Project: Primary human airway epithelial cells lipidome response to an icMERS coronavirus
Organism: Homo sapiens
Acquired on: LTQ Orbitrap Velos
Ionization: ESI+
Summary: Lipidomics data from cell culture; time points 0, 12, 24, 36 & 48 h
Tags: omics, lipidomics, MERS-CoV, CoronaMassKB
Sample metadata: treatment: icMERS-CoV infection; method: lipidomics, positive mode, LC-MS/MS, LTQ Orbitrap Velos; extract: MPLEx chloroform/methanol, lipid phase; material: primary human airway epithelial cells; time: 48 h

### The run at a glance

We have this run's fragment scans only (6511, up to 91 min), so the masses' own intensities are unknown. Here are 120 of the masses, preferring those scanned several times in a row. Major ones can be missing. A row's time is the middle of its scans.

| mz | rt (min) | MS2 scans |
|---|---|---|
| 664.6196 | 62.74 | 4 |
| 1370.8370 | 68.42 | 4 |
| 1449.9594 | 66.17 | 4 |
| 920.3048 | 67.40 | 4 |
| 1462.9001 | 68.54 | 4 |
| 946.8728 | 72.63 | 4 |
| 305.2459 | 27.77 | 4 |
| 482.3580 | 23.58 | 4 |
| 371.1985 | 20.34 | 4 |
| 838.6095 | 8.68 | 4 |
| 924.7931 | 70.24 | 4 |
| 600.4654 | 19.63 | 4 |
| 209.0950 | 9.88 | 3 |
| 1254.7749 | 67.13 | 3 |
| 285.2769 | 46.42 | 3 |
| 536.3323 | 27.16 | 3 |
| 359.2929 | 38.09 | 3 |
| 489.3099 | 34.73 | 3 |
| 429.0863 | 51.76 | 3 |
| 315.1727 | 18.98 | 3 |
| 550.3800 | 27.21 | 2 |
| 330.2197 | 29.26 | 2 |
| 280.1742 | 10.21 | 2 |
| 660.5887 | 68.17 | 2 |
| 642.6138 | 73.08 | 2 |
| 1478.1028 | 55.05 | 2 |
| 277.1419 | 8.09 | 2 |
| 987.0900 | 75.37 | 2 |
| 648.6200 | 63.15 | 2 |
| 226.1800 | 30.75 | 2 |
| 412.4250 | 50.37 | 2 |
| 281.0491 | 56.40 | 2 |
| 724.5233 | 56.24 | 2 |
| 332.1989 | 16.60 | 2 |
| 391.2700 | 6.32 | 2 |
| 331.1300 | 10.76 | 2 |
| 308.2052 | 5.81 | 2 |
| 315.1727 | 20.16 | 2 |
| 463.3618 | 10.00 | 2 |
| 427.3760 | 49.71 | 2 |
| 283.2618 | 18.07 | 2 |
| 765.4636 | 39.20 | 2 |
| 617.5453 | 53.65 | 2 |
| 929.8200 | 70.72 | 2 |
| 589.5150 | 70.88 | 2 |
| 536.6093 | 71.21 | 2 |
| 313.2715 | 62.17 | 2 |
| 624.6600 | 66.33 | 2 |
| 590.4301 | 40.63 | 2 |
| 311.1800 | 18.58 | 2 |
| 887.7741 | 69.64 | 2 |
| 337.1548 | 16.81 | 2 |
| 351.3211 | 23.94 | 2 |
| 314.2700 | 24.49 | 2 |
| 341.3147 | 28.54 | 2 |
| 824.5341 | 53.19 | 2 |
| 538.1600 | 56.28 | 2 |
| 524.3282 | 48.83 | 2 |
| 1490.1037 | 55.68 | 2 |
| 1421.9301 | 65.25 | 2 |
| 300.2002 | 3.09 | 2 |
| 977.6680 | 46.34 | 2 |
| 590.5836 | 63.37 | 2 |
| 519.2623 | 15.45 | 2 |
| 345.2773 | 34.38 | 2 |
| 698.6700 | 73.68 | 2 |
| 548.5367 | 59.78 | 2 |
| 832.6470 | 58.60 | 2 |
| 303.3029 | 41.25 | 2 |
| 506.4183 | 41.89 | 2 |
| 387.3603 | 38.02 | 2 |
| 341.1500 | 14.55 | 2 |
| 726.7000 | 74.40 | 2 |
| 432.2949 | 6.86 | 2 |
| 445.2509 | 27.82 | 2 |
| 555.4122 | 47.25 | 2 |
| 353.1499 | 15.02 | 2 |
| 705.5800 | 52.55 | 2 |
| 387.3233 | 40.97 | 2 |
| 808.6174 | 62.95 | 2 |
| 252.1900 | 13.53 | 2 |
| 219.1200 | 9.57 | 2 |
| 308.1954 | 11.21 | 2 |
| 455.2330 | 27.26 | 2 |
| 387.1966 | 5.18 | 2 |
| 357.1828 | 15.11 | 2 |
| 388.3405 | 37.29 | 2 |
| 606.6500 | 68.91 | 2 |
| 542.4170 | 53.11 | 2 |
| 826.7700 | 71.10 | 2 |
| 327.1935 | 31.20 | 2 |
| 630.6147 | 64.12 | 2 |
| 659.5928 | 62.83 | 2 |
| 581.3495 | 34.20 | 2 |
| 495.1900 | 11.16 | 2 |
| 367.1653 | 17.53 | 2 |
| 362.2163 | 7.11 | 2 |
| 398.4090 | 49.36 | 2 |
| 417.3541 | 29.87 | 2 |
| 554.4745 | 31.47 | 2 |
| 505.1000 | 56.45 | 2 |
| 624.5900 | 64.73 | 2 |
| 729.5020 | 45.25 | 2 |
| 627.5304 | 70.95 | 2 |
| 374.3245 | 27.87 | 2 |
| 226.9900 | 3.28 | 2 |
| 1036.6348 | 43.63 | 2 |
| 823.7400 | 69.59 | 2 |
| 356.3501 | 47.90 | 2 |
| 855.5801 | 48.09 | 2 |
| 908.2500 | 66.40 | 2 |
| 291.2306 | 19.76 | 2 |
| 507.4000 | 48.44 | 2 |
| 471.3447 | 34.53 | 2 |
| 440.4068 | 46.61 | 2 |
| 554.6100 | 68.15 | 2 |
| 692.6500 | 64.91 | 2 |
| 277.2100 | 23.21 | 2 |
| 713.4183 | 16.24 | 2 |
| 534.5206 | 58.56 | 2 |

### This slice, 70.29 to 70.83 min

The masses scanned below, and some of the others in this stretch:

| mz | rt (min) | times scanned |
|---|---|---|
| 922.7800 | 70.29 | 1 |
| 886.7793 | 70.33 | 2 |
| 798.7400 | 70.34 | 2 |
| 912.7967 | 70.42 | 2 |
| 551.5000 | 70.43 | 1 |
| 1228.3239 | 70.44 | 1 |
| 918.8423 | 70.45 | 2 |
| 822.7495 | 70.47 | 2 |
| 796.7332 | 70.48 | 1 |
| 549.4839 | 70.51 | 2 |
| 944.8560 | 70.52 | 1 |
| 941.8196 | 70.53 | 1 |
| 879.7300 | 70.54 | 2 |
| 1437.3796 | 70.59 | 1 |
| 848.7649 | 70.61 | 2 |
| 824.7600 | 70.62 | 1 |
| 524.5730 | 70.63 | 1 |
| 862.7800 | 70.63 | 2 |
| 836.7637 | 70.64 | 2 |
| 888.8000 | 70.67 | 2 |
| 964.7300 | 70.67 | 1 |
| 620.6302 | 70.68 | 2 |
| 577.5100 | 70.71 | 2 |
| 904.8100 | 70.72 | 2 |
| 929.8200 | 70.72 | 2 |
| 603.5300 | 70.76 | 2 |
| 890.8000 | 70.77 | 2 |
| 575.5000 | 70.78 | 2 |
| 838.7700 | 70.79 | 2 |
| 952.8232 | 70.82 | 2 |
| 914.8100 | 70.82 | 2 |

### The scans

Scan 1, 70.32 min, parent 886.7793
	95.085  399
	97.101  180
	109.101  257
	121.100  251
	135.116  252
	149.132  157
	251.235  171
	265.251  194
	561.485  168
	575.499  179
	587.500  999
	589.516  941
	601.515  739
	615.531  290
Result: [M+NH4]+ of TG 53:4, C56H100O6 (rule-based lipid annotation). Only the total of carbons and double bonds is known.
Assigned peaks:
95.085 = C7H11+
97.101 = C7H13+
109.101 = C8H13+
121.100 = C9H13+
135.116 = C10H15+
149.132 = C11H17+
251.235 = C17H31O+
265.251 = C18H33O+
561.485 = C36H65O4+
575.499 = C37H67O4+
587.500 = C38H67O4+
589.516 = C38H69O4+
601.515 = C39H69O4+
615.531 = C40H71O4+

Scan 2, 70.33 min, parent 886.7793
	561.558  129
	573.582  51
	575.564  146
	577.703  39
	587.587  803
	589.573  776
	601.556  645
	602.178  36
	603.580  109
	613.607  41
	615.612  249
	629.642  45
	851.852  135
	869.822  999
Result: Best ion formula, uncertain: C56H104NO6+.

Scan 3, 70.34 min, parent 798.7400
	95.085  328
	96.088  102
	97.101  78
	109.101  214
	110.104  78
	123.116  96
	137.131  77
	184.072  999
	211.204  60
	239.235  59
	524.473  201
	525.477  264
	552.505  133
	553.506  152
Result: Fragments with one fitting formula: 137.131 C10H17+, 123.116 C9H15+, 109.101 C8H13+, 97.101 C7H13+, 95.085 C7H11+.

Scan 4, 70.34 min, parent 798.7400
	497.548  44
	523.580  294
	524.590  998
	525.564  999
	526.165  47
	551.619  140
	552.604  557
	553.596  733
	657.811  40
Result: Best ion formula, uncertain: C49H98NO6+. The selected precursor is its M+2 isotope peak.

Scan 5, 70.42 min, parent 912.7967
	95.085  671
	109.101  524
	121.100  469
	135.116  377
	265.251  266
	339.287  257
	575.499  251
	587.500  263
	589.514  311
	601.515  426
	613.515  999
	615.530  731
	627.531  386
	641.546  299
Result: triacylglycerol; TG 55:5; C58H102O6; [M+NH4]+.
Assigned peaks:
95.085 = C7H11+
109.101 = C8H13+
121.100 = C9H13+
135.116 = C10H15+
265.251 = C18H33O+
339.287 = C21H39O3+
575.499 = C37H67O4+
587.500 = C38H67O4+
589.514 = C38H69O4+
601.515 = C39H69O4+
613.515 = C40H69O4+
615.530 = C40H71O4+
627.531 = C41H71O4+
641.546 = C42H73O4+

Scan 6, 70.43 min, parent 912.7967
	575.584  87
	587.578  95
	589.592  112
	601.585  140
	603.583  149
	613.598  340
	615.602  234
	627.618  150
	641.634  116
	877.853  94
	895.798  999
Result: Best ion formula, uncertain: C58H106NO6+. Confidence 0.89.
Assigned peaks:
589.592 = C40H77O2+
601.585 = C41H77O2+
603.583 = C44H75+
615.602 = C42H79O2+
895.798 = C58H105NO5+•

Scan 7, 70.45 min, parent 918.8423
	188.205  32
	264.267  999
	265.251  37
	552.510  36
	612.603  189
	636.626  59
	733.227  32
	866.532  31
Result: Best ion formula, uncertain: C58H112NO6+. Confidence 0.73.
Assigned peaks:
264.267 = C18H34N+
612.603 = C42H78NO+
636.626 = C41H82NO3+

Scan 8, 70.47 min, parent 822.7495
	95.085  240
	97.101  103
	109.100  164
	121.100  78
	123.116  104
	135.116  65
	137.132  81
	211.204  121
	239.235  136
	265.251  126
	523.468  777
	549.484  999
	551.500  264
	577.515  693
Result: [M+NH4]+ of TG 48:1, C51H96O6 (rule-based lipid annotation).
Assigned peaks:
95.085 = C7H11+
97.101 = C7H13+
109.100 = C8H13+
121.100 = C9H13+
123.116 = C9H15+
135.116 = C10H15+
137.132 = C10H17+
211.204 = C14H27O+
239.235 = C16H31O+
265.251 = C18H33O+
523.468 = C33H63O4+
549.484 = C35H65O4+
551.500 = C35H67O4+
577.515 = C37H69O4+

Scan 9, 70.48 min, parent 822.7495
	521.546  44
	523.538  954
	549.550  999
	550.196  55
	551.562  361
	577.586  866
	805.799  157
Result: Composition C51H100NO6+; not identified further. A better scan would help confirm this.

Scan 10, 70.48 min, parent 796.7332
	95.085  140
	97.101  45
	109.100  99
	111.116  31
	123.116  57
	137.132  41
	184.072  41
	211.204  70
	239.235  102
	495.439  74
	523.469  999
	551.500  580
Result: Lipid: TG 46:0 (C49H94O6, [M+NH4]+). Sum composition; the individual chains are not resolved.
Assigned peaks:
95.085 = C7H11+
97.101 = C7H13+
109.100 = C8H13+
123.116 = C9H15+
137.132 = C10H17+
211.204 = C14H27O+
239.235 = C16H31O+
495.439 = C31H59O4+
523.469 = C33H63O4+
551.500 = C35H67O4+

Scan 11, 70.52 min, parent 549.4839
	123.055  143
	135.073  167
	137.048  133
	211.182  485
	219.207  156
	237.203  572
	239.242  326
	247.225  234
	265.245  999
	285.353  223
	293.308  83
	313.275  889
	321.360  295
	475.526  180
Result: Composition C35H65O4+; not identified further. A better scan would help confirm this.

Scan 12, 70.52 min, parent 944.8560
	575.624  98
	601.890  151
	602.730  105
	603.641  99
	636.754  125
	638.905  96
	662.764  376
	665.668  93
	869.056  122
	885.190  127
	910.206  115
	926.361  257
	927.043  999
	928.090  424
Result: Best ion formula, uncertain: C60H114NO6+. Much of the strong signal is not assigned to this ion.

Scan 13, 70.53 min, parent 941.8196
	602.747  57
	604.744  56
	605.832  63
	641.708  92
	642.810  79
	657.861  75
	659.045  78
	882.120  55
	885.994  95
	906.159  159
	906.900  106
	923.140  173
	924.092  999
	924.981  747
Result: Best ion formula, uncertain: C59H109N2O6+. This ion alone may not settle the call. Much of the strong signal is not assigned to this ion.

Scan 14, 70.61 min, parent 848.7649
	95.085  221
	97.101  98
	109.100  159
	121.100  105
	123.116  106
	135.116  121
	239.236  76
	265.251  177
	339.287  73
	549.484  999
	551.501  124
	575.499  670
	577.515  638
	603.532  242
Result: triacylglycerol; TG 50:2; C53H98O6; [M+NH4]+.
Assigned peaks:
95.085 = C7H11+
97.101 = C7H13+
109.100 = C8H13+
121.100 = C9H13+
123.116 = C9H15+
135.116 = C10H15+
239.236 = C16H31O+
265.251 = C18H33O+
339.287 = C21H39O3+
549.484 = C35H65O4+
551.501 = C35H67O4+
575.499 = C37H67O4+
577.515 = C37H69O4+
603.532 = C39H71O4+

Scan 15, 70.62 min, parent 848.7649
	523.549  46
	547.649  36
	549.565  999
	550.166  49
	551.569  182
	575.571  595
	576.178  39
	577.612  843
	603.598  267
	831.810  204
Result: Composition C53H102NO6+; not identified further. A better scan would help confirm this.

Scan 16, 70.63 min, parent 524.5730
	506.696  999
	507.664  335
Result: Best ion formula, uncertain: C35H74NO+. A better scan would help confirm this.

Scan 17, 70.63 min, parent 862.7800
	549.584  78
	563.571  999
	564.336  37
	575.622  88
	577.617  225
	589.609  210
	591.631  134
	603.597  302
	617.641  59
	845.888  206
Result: Best ion formula, uncertain: C54H104NO6+. Confidence 0.75.
Assigned peaks:
563.571 = C38H75O2+

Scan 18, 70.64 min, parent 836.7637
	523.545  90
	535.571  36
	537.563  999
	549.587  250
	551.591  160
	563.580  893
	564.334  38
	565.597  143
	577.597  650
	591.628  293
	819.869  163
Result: Composition C52H102NO6+; not identified further. A better scan would help confirm this.

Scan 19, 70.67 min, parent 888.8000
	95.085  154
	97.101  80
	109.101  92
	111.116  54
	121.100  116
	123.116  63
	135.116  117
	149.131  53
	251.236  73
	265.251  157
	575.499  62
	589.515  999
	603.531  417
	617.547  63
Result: [M+NH4]+ of TG 53:3, C56H102O6 (rule-based lipid annotation). Only the total of carbons and double bonds is known.
Assigned peaks:
95.085 = C7H11+
97.101 = C7H13+
109.101 = C8H13+
111.116 = C8H15+
121.100 = C9H13+
123.116 = C9H15+
135.116 = C10H15+
149.131 = C11H17+
251.236 = C17H31O+
265.251 = C18H33O+
575.499 = C37H67O4+
589.515 = C38H69O4+
603.531 = C39H71O4+
617.547 = C40H73O4+

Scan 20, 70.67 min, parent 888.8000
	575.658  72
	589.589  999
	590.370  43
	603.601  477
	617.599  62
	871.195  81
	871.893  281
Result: Best ion formula, uncertain: C56H106NO6+.
Assigned peaks:
589.589 = C40H77O2+
603.601 = C41H79O2+

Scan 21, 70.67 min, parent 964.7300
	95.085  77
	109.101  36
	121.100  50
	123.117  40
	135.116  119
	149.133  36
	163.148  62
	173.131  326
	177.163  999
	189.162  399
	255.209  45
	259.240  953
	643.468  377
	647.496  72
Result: Best ion formula, uncertain: C63H98NO6+. Confidence 0.51.
Assigned peaks:
95.085 = C7H11+
121.100 = C9H13+
123.117 = C9H15+
135.116 = C10H15+
163.148 = C12H19+
173.131 = C13H17+
177.163 = C13H21+
189.162 = C14H21+
255.209 = C19H27+
259.240 = C19H31+
643.468 = C43H63O4+
647.496 = C43H67O4+

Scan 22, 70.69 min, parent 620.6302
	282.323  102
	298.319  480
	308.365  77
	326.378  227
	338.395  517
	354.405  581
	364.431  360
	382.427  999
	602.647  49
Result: Composition C41H82NO2+; not identified further. A better scan would help confirm this. Much of the strong signal is not assigned to this ion.

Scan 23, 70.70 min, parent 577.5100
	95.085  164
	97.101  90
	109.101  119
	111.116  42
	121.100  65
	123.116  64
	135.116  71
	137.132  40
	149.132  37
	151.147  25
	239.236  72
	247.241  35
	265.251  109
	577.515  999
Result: Fragments with one fitting formula: 151.147 C11H19+, 149.132 C11H17+, 137.132 C10H17+, 135.116 C10H15+, 123.116 C9H15+, 121.100 C9H13+, 111.116 C8H15+, 109.101 C8H13+, 97.101 C7H13+, 95.085 C7H11+.

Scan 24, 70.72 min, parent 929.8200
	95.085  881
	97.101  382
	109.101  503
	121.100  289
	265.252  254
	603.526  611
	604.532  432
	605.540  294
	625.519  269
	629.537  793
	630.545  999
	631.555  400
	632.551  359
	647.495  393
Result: Fragments with one fitting formula: 121.100 C9H13+, 109.101 C8H13+, 97.101 C7H13+, 95.085 C7H11+.

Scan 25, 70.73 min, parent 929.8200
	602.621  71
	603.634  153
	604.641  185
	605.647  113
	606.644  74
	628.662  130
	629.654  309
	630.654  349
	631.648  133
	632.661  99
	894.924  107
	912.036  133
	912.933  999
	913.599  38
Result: Best ion formula, uncertain: C58H109N2O6+. This ion alone may not settle the call.

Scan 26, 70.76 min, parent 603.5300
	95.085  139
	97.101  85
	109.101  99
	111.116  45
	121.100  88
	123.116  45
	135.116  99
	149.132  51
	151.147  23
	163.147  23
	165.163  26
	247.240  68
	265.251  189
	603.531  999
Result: Composition C39H71O4+; not identified further. Confidence 1.00.
Assigned peaks:
95.085 = C7H11+
97.101 = C7H13+
109.101 = C8H13+
111.116 = C8H15+
121.100 = C9H13+
123.116 = C9H15+
135.116 = C10H15+
149.132 = C11H17+
151.147 = C11H19+
163.147 = C12H19+
165.163 = C12H21+
247.240 = C18H31+
265.251 = C18H33O+
603.531 = C39H71O4+ precursor

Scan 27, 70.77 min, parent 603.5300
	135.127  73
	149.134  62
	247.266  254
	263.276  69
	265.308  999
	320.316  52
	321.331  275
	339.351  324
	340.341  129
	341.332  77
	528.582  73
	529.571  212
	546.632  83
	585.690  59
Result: Composition C39H71O4+; not identified further. A better scan would help confirm this.

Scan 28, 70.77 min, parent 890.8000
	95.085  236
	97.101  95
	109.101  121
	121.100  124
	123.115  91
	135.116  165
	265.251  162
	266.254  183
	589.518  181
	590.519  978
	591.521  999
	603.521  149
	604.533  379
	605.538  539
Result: Fragments with one fitting formula: 135.116 C10H15+, 123.115 C9H15+, 121.100 C9H13+, 109.101 C8H13+, 97.101 C7H13+, 95.085 C7H11+.

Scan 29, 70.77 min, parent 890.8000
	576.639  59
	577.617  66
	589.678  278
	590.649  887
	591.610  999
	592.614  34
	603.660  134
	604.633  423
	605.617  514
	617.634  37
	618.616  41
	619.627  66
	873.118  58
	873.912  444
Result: Best ion formula, uncertain: C56H106NO6+. The selected precursor is its M+2 isotope peak.

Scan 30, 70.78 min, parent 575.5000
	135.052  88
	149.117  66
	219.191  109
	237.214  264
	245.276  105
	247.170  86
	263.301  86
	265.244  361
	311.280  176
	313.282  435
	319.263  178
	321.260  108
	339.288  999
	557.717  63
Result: Best ion formula, uncertain: C37H67O4+.

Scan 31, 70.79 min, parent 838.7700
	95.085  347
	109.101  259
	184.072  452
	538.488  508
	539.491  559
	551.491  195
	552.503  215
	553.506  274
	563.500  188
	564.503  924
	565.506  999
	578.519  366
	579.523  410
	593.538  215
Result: Fragments with one fitting formula: 109.101 C8H13+, 95.085 C7H11+.

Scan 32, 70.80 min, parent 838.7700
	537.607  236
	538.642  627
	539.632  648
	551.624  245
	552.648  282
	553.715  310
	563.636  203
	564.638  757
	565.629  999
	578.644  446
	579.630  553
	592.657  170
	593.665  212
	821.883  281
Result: Best ion formula, uncertain: C52H102NO6+. The selected precursor is its M+2 isotope peak.

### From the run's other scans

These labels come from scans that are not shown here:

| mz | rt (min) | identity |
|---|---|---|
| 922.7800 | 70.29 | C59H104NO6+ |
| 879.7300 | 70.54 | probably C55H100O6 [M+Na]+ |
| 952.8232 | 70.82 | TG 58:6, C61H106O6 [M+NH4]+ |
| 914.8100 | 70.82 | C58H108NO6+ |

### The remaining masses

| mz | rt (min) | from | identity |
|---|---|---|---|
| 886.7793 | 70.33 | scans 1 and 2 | TG 53:4, C56H100O6 [M+NH4]+ |
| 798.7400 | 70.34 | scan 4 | perhaps an isotope peak of C49H98NO6+ |
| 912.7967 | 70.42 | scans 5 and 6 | TG 55:5, C58H102O6 [M+NH4]+ |
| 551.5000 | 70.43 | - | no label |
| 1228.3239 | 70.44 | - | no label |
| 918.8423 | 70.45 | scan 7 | tentatively C58H112NO6+ |
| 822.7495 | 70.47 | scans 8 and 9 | TG 48:1, C51H96O6 [M+NH4]+ |
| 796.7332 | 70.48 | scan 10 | TG 46:0, C49H94O6 [M+NH4]+ |
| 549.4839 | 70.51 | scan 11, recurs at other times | probably C35H65O4+ (perhaps background, or a peak's tail) |
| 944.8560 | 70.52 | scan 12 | tentatively C60H114NO6+ (the spectrum may be mixed) |
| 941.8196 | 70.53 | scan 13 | tentatively C59H109N2O6+ (the spectrum may be mixed) |
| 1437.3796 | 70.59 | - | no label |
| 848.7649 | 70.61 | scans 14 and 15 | TG 50:2, C53H98O6 [M+NH4]+ |
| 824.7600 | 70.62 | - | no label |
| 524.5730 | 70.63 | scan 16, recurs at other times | tentatively C35H74NO+ (perhaps background, or a peak's tail) |
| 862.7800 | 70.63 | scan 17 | tentatively C54H104NO6+ |
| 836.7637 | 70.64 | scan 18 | probably C52H102NO6+ |
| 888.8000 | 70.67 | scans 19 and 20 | TG 53:3, C56H102O6 [M+NH4]+ |
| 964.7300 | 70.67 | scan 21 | tentatively C63H98NO6+ |
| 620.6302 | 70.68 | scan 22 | probably C41H82NO2+ (the spectrum may be mixed) |
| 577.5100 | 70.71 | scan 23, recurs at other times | no label (perhaps background, or a peak's tail) |
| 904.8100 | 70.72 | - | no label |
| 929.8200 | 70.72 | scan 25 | tentatively C58H109N2O6+ |
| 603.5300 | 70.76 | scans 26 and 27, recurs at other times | C39H71O4+ (perhaps background, or a peak's tail) |
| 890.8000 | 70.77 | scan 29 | perhaps an isotope peak of C56H106NO6+ |
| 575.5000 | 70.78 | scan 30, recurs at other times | tentatively C37H67O4+ (perhaps background, or a peak's tail) |
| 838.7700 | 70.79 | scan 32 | perhaps an isotope peak of C52H102NO6+ |